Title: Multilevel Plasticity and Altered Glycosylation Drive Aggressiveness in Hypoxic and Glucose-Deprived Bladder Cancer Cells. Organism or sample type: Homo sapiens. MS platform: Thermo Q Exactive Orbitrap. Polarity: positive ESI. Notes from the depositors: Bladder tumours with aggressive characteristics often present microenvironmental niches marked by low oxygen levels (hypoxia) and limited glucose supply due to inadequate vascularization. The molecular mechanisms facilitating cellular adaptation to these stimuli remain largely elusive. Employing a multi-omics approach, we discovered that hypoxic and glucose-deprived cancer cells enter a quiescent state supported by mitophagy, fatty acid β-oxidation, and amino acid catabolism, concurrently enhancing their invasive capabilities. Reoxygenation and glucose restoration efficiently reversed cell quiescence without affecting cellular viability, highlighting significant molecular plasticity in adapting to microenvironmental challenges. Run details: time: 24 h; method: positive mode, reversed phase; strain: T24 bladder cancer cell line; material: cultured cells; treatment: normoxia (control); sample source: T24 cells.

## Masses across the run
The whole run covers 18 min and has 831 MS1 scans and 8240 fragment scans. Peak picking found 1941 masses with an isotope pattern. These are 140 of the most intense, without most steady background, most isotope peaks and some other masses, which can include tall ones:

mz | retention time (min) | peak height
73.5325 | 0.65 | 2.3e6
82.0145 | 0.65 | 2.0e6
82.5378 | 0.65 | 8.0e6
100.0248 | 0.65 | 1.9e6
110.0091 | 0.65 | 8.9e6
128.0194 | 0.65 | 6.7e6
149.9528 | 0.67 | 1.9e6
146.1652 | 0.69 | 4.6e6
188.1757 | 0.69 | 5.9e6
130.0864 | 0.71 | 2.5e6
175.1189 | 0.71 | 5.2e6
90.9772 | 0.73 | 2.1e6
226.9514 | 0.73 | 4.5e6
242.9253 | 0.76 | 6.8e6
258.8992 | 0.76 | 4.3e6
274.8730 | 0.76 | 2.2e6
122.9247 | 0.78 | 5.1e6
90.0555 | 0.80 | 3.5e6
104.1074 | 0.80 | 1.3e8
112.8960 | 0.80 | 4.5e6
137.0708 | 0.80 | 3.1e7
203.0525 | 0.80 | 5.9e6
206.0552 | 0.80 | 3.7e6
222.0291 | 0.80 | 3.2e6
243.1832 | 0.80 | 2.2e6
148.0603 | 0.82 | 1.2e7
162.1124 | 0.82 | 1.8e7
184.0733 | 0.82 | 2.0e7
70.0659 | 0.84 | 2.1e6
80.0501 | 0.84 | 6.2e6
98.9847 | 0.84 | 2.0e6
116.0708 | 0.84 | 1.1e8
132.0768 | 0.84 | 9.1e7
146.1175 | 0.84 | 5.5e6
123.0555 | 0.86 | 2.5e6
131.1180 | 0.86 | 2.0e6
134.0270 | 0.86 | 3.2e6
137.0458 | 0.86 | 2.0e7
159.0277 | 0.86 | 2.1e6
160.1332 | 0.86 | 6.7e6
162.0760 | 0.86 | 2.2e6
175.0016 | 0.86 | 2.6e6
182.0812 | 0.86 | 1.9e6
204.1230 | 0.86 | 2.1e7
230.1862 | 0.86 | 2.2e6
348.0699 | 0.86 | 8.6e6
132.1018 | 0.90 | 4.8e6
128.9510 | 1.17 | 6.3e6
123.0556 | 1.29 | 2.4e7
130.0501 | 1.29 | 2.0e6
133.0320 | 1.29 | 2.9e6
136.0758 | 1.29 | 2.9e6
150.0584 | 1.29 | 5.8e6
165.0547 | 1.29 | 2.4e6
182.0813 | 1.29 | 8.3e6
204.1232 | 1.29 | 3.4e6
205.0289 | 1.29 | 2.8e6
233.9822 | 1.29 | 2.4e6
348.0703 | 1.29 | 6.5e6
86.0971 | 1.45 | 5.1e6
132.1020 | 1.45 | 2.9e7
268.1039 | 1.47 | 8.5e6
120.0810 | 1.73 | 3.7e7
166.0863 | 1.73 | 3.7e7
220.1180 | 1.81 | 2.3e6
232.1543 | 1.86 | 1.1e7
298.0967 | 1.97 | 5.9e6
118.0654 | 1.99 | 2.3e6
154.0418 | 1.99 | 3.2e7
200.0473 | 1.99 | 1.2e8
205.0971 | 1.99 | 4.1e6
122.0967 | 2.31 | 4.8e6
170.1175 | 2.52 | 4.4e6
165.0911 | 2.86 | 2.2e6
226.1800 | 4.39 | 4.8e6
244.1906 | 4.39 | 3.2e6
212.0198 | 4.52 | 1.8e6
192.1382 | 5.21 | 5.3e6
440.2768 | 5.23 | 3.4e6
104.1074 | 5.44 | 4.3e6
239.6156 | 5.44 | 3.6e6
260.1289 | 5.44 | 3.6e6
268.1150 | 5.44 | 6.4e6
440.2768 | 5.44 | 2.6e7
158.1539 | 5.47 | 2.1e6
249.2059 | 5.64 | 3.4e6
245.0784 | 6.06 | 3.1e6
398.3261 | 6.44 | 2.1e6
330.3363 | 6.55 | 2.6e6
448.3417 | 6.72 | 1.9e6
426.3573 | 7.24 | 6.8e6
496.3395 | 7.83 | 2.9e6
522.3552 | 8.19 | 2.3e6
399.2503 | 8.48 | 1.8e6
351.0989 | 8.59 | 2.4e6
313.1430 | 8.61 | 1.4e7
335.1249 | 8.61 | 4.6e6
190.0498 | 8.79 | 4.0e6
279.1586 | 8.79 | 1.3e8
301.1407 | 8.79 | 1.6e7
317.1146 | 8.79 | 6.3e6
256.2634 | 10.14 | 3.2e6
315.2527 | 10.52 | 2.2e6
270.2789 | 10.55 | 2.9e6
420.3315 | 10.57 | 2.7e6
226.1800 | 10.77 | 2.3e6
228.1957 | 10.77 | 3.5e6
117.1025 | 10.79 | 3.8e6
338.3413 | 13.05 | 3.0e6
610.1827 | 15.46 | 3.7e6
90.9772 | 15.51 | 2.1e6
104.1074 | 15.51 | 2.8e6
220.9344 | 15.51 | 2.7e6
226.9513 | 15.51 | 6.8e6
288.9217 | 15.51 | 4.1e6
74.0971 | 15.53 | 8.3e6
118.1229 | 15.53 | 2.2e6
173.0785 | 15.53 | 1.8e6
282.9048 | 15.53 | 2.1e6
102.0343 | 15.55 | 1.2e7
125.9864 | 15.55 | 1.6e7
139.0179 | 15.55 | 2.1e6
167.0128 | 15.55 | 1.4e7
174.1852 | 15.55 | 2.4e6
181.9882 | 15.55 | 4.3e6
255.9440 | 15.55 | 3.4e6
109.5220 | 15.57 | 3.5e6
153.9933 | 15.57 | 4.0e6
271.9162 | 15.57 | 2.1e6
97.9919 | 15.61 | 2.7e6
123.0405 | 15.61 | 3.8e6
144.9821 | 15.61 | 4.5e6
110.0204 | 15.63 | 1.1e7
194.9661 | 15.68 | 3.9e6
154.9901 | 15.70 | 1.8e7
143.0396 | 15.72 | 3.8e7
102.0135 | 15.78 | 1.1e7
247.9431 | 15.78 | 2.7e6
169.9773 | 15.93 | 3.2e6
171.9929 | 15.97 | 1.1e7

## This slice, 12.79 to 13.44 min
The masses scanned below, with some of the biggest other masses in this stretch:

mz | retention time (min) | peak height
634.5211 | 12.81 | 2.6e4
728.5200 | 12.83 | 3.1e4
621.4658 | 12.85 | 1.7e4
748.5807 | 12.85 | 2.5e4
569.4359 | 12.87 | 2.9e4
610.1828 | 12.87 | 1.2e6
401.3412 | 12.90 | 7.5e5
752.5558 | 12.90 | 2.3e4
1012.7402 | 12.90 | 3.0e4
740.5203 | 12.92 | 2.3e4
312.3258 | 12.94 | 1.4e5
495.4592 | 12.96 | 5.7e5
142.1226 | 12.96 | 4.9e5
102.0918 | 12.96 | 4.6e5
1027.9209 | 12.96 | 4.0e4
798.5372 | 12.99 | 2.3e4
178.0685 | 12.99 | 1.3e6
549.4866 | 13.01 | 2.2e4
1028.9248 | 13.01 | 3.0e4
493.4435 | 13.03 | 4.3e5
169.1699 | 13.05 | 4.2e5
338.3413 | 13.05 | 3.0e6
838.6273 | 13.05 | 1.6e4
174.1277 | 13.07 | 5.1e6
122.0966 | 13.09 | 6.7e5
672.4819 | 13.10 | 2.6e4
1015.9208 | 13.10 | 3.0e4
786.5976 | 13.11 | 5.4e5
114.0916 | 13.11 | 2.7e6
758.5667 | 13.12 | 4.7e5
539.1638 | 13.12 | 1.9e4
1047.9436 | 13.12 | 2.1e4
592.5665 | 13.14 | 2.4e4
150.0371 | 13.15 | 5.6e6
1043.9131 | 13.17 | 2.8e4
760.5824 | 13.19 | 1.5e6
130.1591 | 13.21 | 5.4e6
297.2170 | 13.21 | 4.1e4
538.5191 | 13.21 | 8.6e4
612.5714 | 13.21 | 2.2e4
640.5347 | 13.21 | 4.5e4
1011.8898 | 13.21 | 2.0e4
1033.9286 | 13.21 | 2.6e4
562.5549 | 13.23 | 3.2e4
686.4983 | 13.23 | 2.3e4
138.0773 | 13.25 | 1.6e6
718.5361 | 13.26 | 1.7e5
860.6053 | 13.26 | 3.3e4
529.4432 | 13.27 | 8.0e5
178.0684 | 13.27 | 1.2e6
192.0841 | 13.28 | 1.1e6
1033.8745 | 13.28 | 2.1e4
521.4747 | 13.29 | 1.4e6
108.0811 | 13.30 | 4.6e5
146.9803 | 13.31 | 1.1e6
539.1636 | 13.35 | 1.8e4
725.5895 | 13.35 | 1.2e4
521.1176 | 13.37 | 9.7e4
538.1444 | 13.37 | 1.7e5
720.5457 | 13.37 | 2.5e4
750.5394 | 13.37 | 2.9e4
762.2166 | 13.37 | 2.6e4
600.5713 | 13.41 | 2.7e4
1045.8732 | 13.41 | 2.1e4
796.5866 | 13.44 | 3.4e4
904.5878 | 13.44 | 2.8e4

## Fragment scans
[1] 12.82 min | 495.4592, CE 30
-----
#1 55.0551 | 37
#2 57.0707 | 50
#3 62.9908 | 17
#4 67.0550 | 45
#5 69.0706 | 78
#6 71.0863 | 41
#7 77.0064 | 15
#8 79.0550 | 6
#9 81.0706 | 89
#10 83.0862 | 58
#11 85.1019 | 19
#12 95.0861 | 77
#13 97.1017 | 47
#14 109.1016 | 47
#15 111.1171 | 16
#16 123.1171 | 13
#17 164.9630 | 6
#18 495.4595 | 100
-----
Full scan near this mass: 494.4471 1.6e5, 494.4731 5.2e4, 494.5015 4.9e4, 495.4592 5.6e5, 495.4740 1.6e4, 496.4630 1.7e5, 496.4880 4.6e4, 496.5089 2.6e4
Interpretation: Best ion formula, uncertain: C32H63OS+.
Assigned peaks: 55.0551 C4H7+; 57.0707 C4H9+; 62.9908 CH3OS+; 67.0550 C5H7+; 69.0706 C5H9+; 71.0863 C5H11+; 77.0064 C2H5OS+; 79.0550 C6H7+; 81.0706 C6H9+; 83.0862 C6H11+; 85.1019 C6H13+; 95.0861 C7H11+; 97.1017 C7H13+; 109.1016 C8H13+; 111.1171 C8H15+; 123.1171 C9H15+; 495.4595 C32H63OS+ precursor

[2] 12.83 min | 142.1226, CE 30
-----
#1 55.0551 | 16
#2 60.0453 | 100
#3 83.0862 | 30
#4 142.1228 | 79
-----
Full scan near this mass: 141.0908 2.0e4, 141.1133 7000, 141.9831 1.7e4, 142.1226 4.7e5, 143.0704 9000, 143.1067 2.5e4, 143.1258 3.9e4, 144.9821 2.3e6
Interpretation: Likely formula C8H15NO ([M+H]+, ion C8H16NO+).
Assigned peaks: 55.0551 C4H7+ loss of C4H9NO; 60.0453 C2H6NO+ loss of C6H10; 83.0862 C6H11+ loss of C2H5NO; 142.1228 C8H16NO+ precursor
Structure candidates for C8H15NO [M+H]+, most likely first: N-Cyclohexylacetamide, CC(=O)NC1CCCCC1 (0.47); not listed (0.53)

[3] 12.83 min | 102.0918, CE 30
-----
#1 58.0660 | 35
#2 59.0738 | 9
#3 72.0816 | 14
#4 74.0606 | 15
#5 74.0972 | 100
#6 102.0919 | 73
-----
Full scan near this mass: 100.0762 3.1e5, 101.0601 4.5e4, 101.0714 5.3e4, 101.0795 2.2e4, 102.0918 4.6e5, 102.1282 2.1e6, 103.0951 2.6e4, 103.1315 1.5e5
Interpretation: The ion is C5H12NO+.
Assigned peaks: 58.0660 C3H8N+ loss of C2H4O; 72.0816 C4H10N+ loss of CH2O; 74.0606 C3H8NO+ loss of C2H4; 74.0972 C4H12N+ loss of CO; 102.0919 C5H12NO+ precursor

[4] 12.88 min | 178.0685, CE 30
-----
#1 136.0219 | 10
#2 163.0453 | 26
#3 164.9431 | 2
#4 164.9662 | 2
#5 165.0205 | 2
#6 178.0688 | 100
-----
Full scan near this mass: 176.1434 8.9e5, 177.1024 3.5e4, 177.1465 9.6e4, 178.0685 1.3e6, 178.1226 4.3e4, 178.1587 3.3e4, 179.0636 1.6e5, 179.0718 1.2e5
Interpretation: The ion is C10H12NS+.
Assigned peaks: 136.0219 C7H6NS+ loss of C3H6; 163.0453 C9H9NS+•; 178.0688 C10H12NS+ precursor

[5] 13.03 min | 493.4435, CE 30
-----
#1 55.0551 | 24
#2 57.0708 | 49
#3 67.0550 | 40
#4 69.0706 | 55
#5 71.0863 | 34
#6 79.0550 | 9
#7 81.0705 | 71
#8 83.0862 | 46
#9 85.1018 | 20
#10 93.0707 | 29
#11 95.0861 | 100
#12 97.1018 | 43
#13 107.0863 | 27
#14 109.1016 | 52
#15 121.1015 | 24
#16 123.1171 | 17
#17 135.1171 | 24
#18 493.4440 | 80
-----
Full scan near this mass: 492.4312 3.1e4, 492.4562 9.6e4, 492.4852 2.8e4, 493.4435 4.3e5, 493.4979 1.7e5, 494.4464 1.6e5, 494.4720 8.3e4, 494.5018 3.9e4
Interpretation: The ion is best explained as C32H61OS+.
Assigned peaks: 55.0551 C4H7+; 57.0708 C4H9+; 67.0550 C5H7+; 69.0706 C5H9+; 71.0863 C5H11+; 79.0550 C6H7+; 81.0705 C6H9+; 83.0862 C6H11+; 85.1018 C6H13+; 93.0707 C7H9+; 95.0861 C7H11+; 97.1018 C7H13+; 107.0863 C8H11+; 109.1016 C8H13+; 121.1015 C9H13+; 123.1171 C9H15+; 135.1171 C10H15+; 493.4440 C32H61OS+ precursor

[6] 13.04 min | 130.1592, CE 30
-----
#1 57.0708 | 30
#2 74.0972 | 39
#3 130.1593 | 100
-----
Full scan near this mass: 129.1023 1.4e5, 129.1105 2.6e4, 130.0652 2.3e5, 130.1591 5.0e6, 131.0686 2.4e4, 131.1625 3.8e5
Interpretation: The ion is C8H20N+. Class: Organonitrogen compounds.
Assigned peaks: 57.0708 C4H9+ loss of C4H11N; 74.0972 C4H12N+ loss of C4H8; 130.1593 C8H20N+ precursor

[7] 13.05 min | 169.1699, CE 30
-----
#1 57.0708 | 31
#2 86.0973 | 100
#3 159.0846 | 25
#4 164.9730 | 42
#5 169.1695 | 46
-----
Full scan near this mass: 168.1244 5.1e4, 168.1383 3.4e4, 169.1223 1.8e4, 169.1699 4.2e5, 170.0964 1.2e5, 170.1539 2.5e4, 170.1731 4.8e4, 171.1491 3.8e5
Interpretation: The ion is C10H21N2+.
Assigned peaks: 57.0708 C4H9+; 86.0973 C5H12N+ loss of C5H9N; 169.1695 C10H21N2+ precursor

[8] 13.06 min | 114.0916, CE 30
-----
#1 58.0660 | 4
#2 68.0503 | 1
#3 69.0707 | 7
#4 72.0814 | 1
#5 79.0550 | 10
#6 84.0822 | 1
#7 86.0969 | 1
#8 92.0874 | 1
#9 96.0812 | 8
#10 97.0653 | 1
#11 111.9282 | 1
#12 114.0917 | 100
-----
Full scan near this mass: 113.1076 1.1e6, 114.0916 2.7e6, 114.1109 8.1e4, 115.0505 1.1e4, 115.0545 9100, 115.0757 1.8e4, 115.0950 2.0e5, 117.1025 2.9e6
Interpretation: Level 2: Caprolactam | C6H11NO | [M+H]+ | O=C1CCCCCN1 Could also be Cyclohexanone oxime (ON=C1CCCCC1).
Assigned peaks: 68.0503 C4H6N+ loss of C2H6O; 69.0707 C5H9+ loss of CH3NO; 72.0814 C4H10N+ loss of C2H2O; 79.0550 C6H7+ loss of H2O + NH3; 86.0969 C5H12N+ loss of CO; 96.0812 C6H10N+ loss of H2O; 97.0653 C6H9O+ loss of NH3; 114.0917 C6H12NO+ precursor

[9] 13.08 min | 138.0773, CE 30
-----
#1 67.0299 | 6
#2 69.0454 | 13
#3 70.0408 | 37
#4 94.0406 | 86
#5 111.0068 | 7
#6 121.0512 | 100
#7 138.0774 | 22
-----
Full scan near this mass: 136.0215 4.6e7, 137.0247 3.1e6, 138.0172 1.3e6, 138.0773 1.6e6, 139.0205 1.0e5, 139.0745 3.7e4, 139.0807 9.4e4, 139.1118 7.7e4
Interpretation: Likely formula C5H7N5 ([M+H]+, ion C5H8N5+).
Assigned peaks: 67.0299 C3H3N2+ loss of C2H5N3; 69.0454 C3H5N2+ loss of C2H3N3; 94.0406 C4H4N3+ loss of CH4N2; 121.0512 C5H5N4+ loss of NH3; 138.0774 C5H8N5+ precursor

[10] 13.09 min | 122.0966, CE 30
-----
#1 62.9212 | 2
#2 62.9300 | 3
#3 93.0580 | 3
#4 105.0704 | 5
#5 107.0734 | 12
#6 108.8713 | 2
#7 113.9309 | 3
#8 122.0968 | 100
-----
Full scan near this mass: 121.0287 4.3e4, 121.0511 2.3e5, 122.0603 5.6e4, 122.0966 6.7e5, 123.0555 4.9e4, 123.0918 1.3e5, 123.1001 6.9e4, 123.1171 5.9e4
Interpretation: Likely formula C8H11N ([M+H]+, ion C8H12N+).
Assigned peaks: 93.0580 C6H7N+•; 105.0704 C8H9+ loss of NH3; 107.0734 C7H9N+•; 122.0968 C8H12N+ precursor
Structure candidates for C8H11N [M+H]+, most likely first: 2,5-Xylidine, Cc1ccc(C)c(N)c1 (0.31); 3,4-Dimethylaniline, Cc1ccc(N)cc1C (0.11); 3,5-Xylidine, Cc1cc(C)cc(N)c1 (0.10); 2,4-Dimethylaniline, Cc1ccc(N)c(C)c1 (0.09); not listed (0.39)

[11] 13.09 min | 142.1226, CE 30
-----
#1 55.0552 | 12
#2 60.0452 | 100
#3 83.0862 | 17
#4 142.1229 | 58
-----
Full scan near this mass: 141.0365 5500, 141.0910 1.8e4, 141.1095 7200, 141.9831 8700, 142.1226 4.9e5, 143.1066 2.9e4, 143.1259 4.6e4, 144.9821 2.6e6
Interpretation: Likely formula C8H15NO ([M+H]+, ion C8H16NO+).
Assigned peaks: 55.0552 C4H7+ loss of C4H9NO; 60.0452 C2H6NO+ loss of C6H10; 83.0862 C6H11+ loss of C2H5NO; 142.1229 C8H16NO+ precursor
Structure candidates for C8H15NO [M+H]+, most likely first: N-Cyclohexylacetamide, CC(=O)NC1CCCCC1 (0.47); not listed (0.53)

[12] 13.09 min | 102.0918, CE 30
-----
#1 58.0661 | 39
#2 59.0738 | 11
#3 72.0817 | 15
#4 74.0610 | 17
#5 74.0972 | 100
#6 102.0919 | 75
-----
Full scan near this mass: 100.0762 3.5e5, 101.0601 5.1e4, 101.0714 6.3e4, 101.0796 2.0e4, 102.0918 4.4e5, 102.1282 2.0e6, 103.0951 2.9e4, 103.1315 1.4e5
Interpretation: The ion is C5H12NO+.
Assigned peaks: 58.0661 C3H8N+ loss of C2H4O; 72.0817 C4H10N+ loss of CH2O; 74.0610 C3H8NO+ loss of C2H4; 74.0972 C4H12N+ loss of CO; 102.0919 C5H12NO+ precursor

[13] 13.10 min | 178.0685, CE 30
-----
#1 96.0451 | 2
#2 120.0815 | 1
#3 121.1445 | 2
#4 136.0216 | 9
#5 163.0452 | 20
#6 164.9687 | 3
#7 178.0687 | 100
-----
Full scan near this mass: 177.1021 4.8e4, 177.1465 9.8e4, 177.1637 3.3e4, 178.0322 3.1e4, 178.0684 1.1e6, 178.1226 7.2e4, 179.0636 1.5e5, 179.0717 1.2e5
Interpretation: Likely formula C10H11NS ([M+H]+, ion C10H12NS+).
Assigned peaks: 120.0815 C8H10N+ loss of C2H2S; 136.0216 C7H6NS+ loss of C3H6; 163.0452 C9H9NS+•; 178.0687 C10H12NS+ precursor
Structure candidates for C10H11NS [M+H]+, most likely first: 2-propan-2-yl-1,3-benzothiazole, CC(C)c1nc2ccccc2s1 (0.07); 2-propan-2-ylthieno[2,3-b]pyridine, CC(C)c1cc2cccnc2s1 (0.04); not listed (0.89)

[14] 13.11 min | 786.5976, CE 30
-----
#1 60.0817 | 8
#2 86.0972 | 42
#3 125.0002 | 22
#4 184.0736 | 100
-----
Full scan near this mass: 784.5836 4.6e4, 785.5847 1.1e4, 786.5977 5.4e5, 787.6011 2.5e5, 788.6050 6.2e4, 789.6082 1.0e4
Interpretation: Fragments are those of a phosphatidylcholine. Mass fits PC 36:2, C44H84NO8P, as [M+H]+.
Assigned peaks: 60.0817 C3H10N+; 86.0972 C5H12N+; 125.0002 C2H6O4P+; 184.0736 C5H15NO4P+

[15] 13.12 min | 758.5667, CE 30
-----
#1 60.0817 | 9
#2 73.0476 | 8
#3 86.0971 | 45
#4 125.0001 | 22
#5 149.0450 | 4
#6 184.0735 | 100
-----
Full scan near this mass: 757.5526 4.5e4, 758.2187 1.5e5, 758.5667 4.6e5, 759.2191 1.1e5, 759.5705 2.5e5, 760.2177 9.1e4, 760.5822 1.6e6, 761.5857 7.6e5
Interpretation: Fragments are those of a phosphatidylcholine. Mass fits PC 34:2, C42H80NO8P, as [M+H]+.
Assigned peaks: 60.0817 C3H10N+; 86.0971 C5H12N+; 125.0001 C2H6O4P+; 149.0450 C5H9O5+; 184.0735 C5H15NO4P+

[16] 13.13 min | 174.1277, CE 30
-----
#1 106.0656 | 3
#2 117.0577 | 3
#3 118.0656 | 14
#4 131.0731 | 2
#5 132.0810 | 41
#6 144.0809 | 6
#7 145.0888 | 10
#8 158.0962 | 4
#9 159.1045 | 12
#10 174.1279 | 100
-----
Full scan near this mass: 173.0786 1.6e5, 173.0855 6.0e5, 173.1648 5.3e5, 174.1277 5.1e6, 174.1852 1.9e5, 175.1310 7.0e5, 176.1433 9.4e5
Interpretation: C12H15N, seen as [M+H]+. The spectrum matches 2,2,4-Trimethyl-1,2-dihydroquinoline, C1(C)(C)C=C(C)c2ccccc2N1 (MSI level 2).
Assigned peaks: 118.0656 C8H8N+ loss of C4H8; 132.0810 C9H10N+ loss of C3H6; 144.0809 C10H10N+ loss of C2H6; 145.0888 C10H11N+•; 158.0962 C11H12N+ loss of CH4; 159.1045 C11H13N+•; 174.1279 C12H16N+ precursor

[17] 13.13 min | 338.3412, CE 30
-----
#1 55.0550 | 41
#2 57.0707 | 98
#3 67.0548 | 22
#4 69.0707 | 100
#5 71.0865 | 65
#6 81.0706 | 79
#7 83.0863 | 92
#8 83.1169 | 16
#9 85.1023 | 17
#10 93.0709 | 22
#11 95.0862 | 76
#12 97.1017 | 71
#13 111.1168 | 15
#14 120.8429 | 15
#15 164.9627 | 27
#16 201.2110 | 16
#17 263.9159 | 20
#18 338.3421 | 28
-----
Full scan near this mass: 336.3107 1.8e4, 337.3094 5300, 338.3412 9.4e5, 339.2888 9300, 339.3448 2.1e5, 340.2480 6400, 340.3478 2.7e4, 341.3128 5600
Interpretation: The ion is C22H44NO+.
Assigned peaks: 55.0550 C4H7+; 57.0707 C4H9+; 67.0548 C5H7+; 69.0707 C5H9+; 71.0865 C5H11+; 81.0706 C6H9+; 83.0863 C6H11+; 85.1023 C6H13+; 93.0709 C7H9+; 95.0862 C7H11+; 97.1017 C7H13+; 111.1168 C8H15+; 338.3421 C22H44NO+ precursor

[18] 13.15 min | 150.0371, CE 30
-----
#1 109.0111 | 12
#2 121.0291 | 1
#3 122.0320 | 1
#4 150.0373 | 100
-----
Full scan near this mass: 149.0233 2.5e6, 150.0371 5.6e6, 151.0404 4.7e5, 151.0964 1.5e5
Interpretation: The ion is C8H8NS+. Class: Benzothiazoles.
Assigned peaks: 109.0111 C6H5S+ loss of C2H3N; 150.0373 C8H8NS+ precursor

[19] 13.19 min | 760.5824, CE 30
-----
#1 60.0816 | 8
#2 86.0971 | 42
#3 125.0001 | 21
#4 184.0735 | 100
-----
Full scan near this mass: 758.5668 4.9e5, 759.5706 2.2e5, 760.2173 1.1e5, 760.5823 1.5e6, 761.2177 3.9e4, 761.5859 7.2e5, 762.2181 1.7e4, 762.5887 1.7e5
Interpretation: PC 34:1, C42H82NO8P, [M+H]+; phosphatidylcholine by its class-specific fragments.
Assigned peaks: 60.0816 C3H10N+; 86.0971 C5H12N+; 125.0001 C2H6O4P+; 184.0735 C5H15NO4P+

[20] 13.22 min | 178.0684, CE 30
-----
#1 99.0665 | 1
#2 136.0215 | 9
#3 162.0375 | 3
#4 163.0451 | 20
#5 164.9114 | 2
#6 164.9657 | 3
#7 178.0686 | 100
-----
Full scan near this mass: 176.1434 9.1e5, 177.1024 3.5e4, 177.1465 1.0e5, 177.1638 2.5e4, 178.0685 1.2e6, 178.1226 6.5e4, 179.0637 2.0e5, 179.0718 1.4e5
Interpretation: Likely formula C10H11NS ([M+H]+, ion C10H12NS+).
Assigned peaks: 136.0215 C7H6NS+ loss of C3H6; 162.0375 C9H8NS+ loss of CH4; 163.0451 C9H9NS+•; 178.0686 C10H12NS+ precursor
Structure candidates for C10H11NS [M+H]+, most likely first: 2-propan-2-yl-1,3-benzothiazole, CC(C)c1nc2ccccc2s1 (0.07); 2-propan-2-ylthieno[2,3-b]pyridine, CC(C)c1cc2cccnc2s1 (0.04); not listed (0.89)

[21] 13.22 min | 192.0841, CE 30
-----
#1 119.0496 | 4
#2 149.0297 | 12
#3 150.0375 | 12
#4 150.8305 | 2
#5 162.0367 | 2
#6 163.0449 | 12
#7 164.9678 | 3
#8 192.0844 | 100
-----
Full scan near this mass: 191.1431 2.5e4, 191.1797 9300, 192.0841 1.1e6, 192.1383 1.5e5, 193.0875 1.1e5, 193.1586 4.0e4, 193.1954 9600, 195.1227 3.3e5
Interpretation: The ion is C11H14NS+.
Assigned peaks: 149.0297 C8H7NS+•; 150.0375 C8H8NS+ loss of C3H6; 163.0449 C9H9NS+•; 192.0844 C11H14NS+ precursor

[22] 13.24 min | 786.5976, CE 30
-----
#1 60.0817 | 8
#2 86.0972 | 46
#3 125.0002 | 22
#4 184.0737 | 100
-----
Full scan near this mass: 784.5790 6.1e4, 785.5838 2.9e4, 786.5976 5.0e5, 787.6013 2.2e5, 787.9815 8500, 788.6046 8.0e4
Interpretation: [M+H]+ of PC 36:2, C44H84NO8P (rule-based lipid annotation).
Assigned peaks: 60.0817 C3H10N+; 86.0972 C5H12N+; 125.0002 C2H6O4P+; 184.0737 C5H15NO4P+

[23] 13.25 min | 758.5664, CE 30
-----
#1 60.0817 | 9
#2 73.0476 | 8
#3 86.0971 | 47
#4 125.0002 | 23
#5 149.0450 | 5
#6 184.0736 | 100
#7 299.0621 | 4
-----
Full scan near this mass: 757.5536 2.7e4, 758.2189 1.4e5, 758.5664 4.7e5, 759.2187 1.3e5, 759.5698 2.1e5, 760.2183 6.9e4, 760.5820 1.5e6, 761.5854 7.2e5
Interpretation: PC 34:2, C42H80NO8P, [M+H]+; phosphatidylcholine by its class-specific fragments.
Assigned peaks: 60.0817 C3H10N+; 86.0971 C5H12N+; 125.0002 C2H6O4P+; 149.0450 C5H9O5+; 184.0736 C5H15NO4P+

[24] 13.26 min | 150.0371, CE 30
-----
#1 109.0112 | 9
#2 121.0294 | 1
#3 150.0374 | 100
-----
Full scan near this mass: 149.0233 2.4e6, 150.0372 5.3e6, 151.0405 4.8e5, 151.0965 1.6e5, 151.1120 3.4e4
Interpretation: The ion is C8H8NS+. Class: Benzothiazoles.
Assigned peaks: 109.0112 C6H5S+ loss of C2H3N; 150.0374 C8H8NS+ precursor

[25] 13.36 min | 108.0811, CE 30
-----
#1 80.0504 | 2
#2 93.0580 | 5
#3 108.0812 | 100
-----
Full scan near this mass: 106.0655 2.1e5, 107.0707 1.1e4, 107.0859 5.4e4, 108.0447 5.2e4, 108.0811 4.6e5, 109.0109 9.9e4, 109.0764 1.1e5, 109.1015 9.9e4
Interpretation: Likely formula C7H9N ([M+H]+, ion C7H10N+).
Assigned peaks: 80.0504 C5H6N+ loss of C2H4; 93.0580 C6H7N+•; 108.0812 C7H10N+ precursor
Structure candidates for C7H9N [M+H]+, most likely first: 3-ethylpyridine, CCc1cccnc1 (0.21); 4-Methylaniline, Cc1ccc(N)cc1 (0.11); 2-ethylpyridine, CCc1ccccn1 (0.04); 4-ethylpyridine, CCc1ccncc1 (0.04); not listed (0.60)

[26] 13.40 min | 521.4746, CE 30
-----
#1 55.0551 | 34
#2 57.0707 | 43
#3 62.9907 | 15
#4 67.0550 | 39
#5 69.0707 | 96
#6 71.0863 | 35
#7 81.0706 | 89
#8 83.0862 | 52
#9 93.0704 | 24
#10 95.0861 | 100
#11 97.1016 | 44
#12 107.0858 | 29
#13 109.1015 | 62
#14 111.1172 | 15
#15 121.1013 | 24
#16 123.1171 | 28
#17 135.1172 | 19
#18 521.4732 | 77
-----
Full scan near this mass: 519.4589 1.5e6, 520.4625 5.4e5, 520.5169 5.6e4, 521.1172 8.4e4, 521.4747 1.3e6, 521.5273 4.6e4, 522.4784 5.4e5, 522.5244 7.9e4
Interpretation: Tentative formulas, best first: C34H65OS+ 0.42. By mass alone: 135.1172 C10H15+, 123.1171 C9H15+, 121.1013 C9H13+, 111.1172 C8H15+, 109.1015 C8H13+, 107.0858 C8H11+, 97.1016 C7H13+, 95.0861 C7H11+, 93.0704 C7H9+, 83.0862 C6H11+, 81.0706 C6H9+, 71.0863 C5H11+, 69.0707 C5H9+, 67.0550 C5H7+, 57.0707 C4H9+, 55.0551 C4H7+.

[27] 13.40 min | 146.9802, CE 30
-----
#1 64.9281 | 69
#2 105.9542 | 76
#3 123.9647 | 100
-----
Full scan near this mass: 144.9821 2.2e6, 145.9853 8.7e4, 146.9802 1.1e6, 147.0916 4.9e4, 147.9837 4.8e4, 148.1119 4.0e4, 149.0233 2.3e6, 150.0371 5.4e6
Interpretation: Likely inorganic or metal-containing ion.

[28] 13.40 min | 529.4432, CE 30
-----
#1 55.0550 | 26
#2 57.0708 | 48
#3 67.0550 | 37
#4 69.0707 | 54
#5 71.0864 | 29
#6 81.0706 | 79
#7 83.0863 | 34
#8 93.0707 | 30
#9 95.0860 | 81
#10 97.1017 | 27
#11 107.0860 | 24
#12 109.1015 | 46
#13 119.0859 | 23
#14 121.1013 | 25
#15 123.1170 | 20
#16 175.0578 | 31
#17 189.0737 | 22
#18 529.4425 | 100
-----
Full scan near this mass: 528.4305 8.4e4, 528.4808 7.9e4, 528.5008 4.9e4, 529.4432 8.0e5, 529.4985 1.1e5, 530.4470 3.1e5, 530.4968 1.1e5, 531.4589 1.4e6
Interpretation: By mass alone: 123.1170 C9H15+, 121.1013 C9H13+, 119.0859 C9H11+, 109.1015 C8H13+, 107.0860 C8H11+, 97.1017 C7H13+, 95.0860 C7H11+, 93.0707 C7H9+, 83.0863 C6H11+, 81.0706 C6H9+, 71.0864 C5H11+, 69.0707 C5H9+, 67.0550 C5H7+, 57.0708 C4H9+, 55.0550 C4H7+.

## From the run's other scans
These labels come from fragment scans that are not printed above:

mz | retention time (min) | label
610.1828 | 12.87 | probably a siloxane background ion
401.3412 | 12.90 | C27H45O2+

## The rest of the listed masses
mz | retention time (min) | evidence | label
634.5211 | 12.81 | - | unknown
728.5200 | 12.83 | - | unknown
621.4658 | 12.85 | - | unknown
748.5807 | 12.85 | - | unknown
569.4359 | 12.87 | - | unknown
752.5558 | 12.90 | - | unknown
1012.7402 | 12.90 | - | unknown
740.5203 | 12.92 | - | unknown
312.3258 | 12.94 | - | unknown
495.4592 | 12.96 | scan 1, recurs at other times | tentatively C32H63OS+ (perhaps background, or a peak's tail)
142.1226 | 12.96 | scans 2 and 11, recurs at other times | probably C8H15NO [M+H]+ (perhaps background, or a peak's tail)
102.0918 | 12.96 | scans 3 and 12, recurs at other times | C5H12NO+ (perhaps background, or a peak's tail)
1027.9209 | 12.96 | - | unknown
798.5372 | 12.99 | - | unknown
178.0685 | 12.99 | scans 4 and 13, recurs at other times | probably C10H11NS [M+H]+ (perhaps background, or a peak's tail)
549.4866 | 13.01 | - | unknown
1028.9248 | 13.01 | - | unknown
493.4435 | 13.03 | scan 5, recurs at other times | C32H61OS+ (perhaps background, or a peak's tail)
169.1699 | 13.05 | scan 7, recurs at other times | C10H21N2+ (perhaps background, or a peak's tail)
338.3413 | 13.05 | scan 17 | C22H44NO+
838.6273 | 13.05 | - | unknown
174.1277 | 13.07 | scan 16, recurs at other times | putatively 2,2,4-Trimethyl-1,2-dihydroquinoline, C12H15N [M+H]+, usually a lab contaminant (perhaps background, or a peak's tail)
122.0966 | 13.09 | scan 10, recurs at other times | probably C8H11N [M+H]+ (perhaps background, or a peak's tail)
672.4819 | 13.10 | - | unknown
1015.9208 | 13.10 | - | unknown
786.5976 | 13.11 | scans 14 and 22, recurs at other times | PC 36:2, C44H84NO8P [M+H]+ (perhaps background, or a peak's tail)
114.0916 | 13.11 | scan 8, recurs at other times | putatively Caprolactam or an isomer, C6H11NO [M+H]+, usually a lab contaminant (perhaps background, or a peak's tail)
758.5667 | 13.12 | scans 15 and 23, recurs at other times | PC 34:2, C42H80NO8P [M+H]+ (perhaps background, or a peak's tail)
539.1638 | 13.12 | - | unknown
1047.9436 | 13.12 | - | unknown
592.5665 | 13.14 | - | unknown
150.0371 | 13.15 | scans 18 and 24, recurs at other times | C8H8NS+ (perhaps background, or a peak's tail)
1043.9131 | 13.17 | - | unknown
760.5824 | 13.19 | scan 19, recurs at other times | PC 34:1, C42H82NO8P [M+H]+ (perhaps background, or a peak's tail)
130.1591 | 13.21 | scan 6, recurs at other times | C8H20N+ (perhaps background, or a peak's tail)
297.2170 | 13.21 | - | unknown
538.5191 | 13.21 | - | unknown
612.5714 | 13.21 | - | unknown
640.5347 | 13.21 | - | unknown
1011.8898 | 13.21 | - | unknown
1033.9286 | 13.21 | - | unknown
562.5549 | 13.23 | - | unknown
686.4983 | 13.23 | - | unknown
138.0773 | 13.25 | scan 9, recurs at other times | probably C5H7N5 [M+H]+ (perhaps background, or a peak's tail)
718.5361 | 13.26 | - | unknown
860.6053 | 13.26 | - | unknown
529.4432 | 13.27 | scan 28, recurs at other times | unknown (perhaps background, or a peak's tail)
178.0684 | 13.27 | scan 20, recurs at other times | probably C10H11NS [M+H]+ (perhaps background, or a peak's tail)
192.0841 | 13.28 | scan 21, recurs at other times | C11H14NS+ (perhaps background, or a peak's tail)
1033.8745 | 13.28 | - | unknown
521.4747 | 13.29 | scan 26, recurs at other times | unknown (perhaps background, or a peak's tail)
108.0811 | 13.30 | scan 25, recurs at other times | probably C7H9N [M+H]+ (perhaps background, or a peak's tail)
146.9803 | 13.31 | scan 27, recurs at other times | probably an inorganic or metal-containing ion (perhaps background, or a peak's tail)
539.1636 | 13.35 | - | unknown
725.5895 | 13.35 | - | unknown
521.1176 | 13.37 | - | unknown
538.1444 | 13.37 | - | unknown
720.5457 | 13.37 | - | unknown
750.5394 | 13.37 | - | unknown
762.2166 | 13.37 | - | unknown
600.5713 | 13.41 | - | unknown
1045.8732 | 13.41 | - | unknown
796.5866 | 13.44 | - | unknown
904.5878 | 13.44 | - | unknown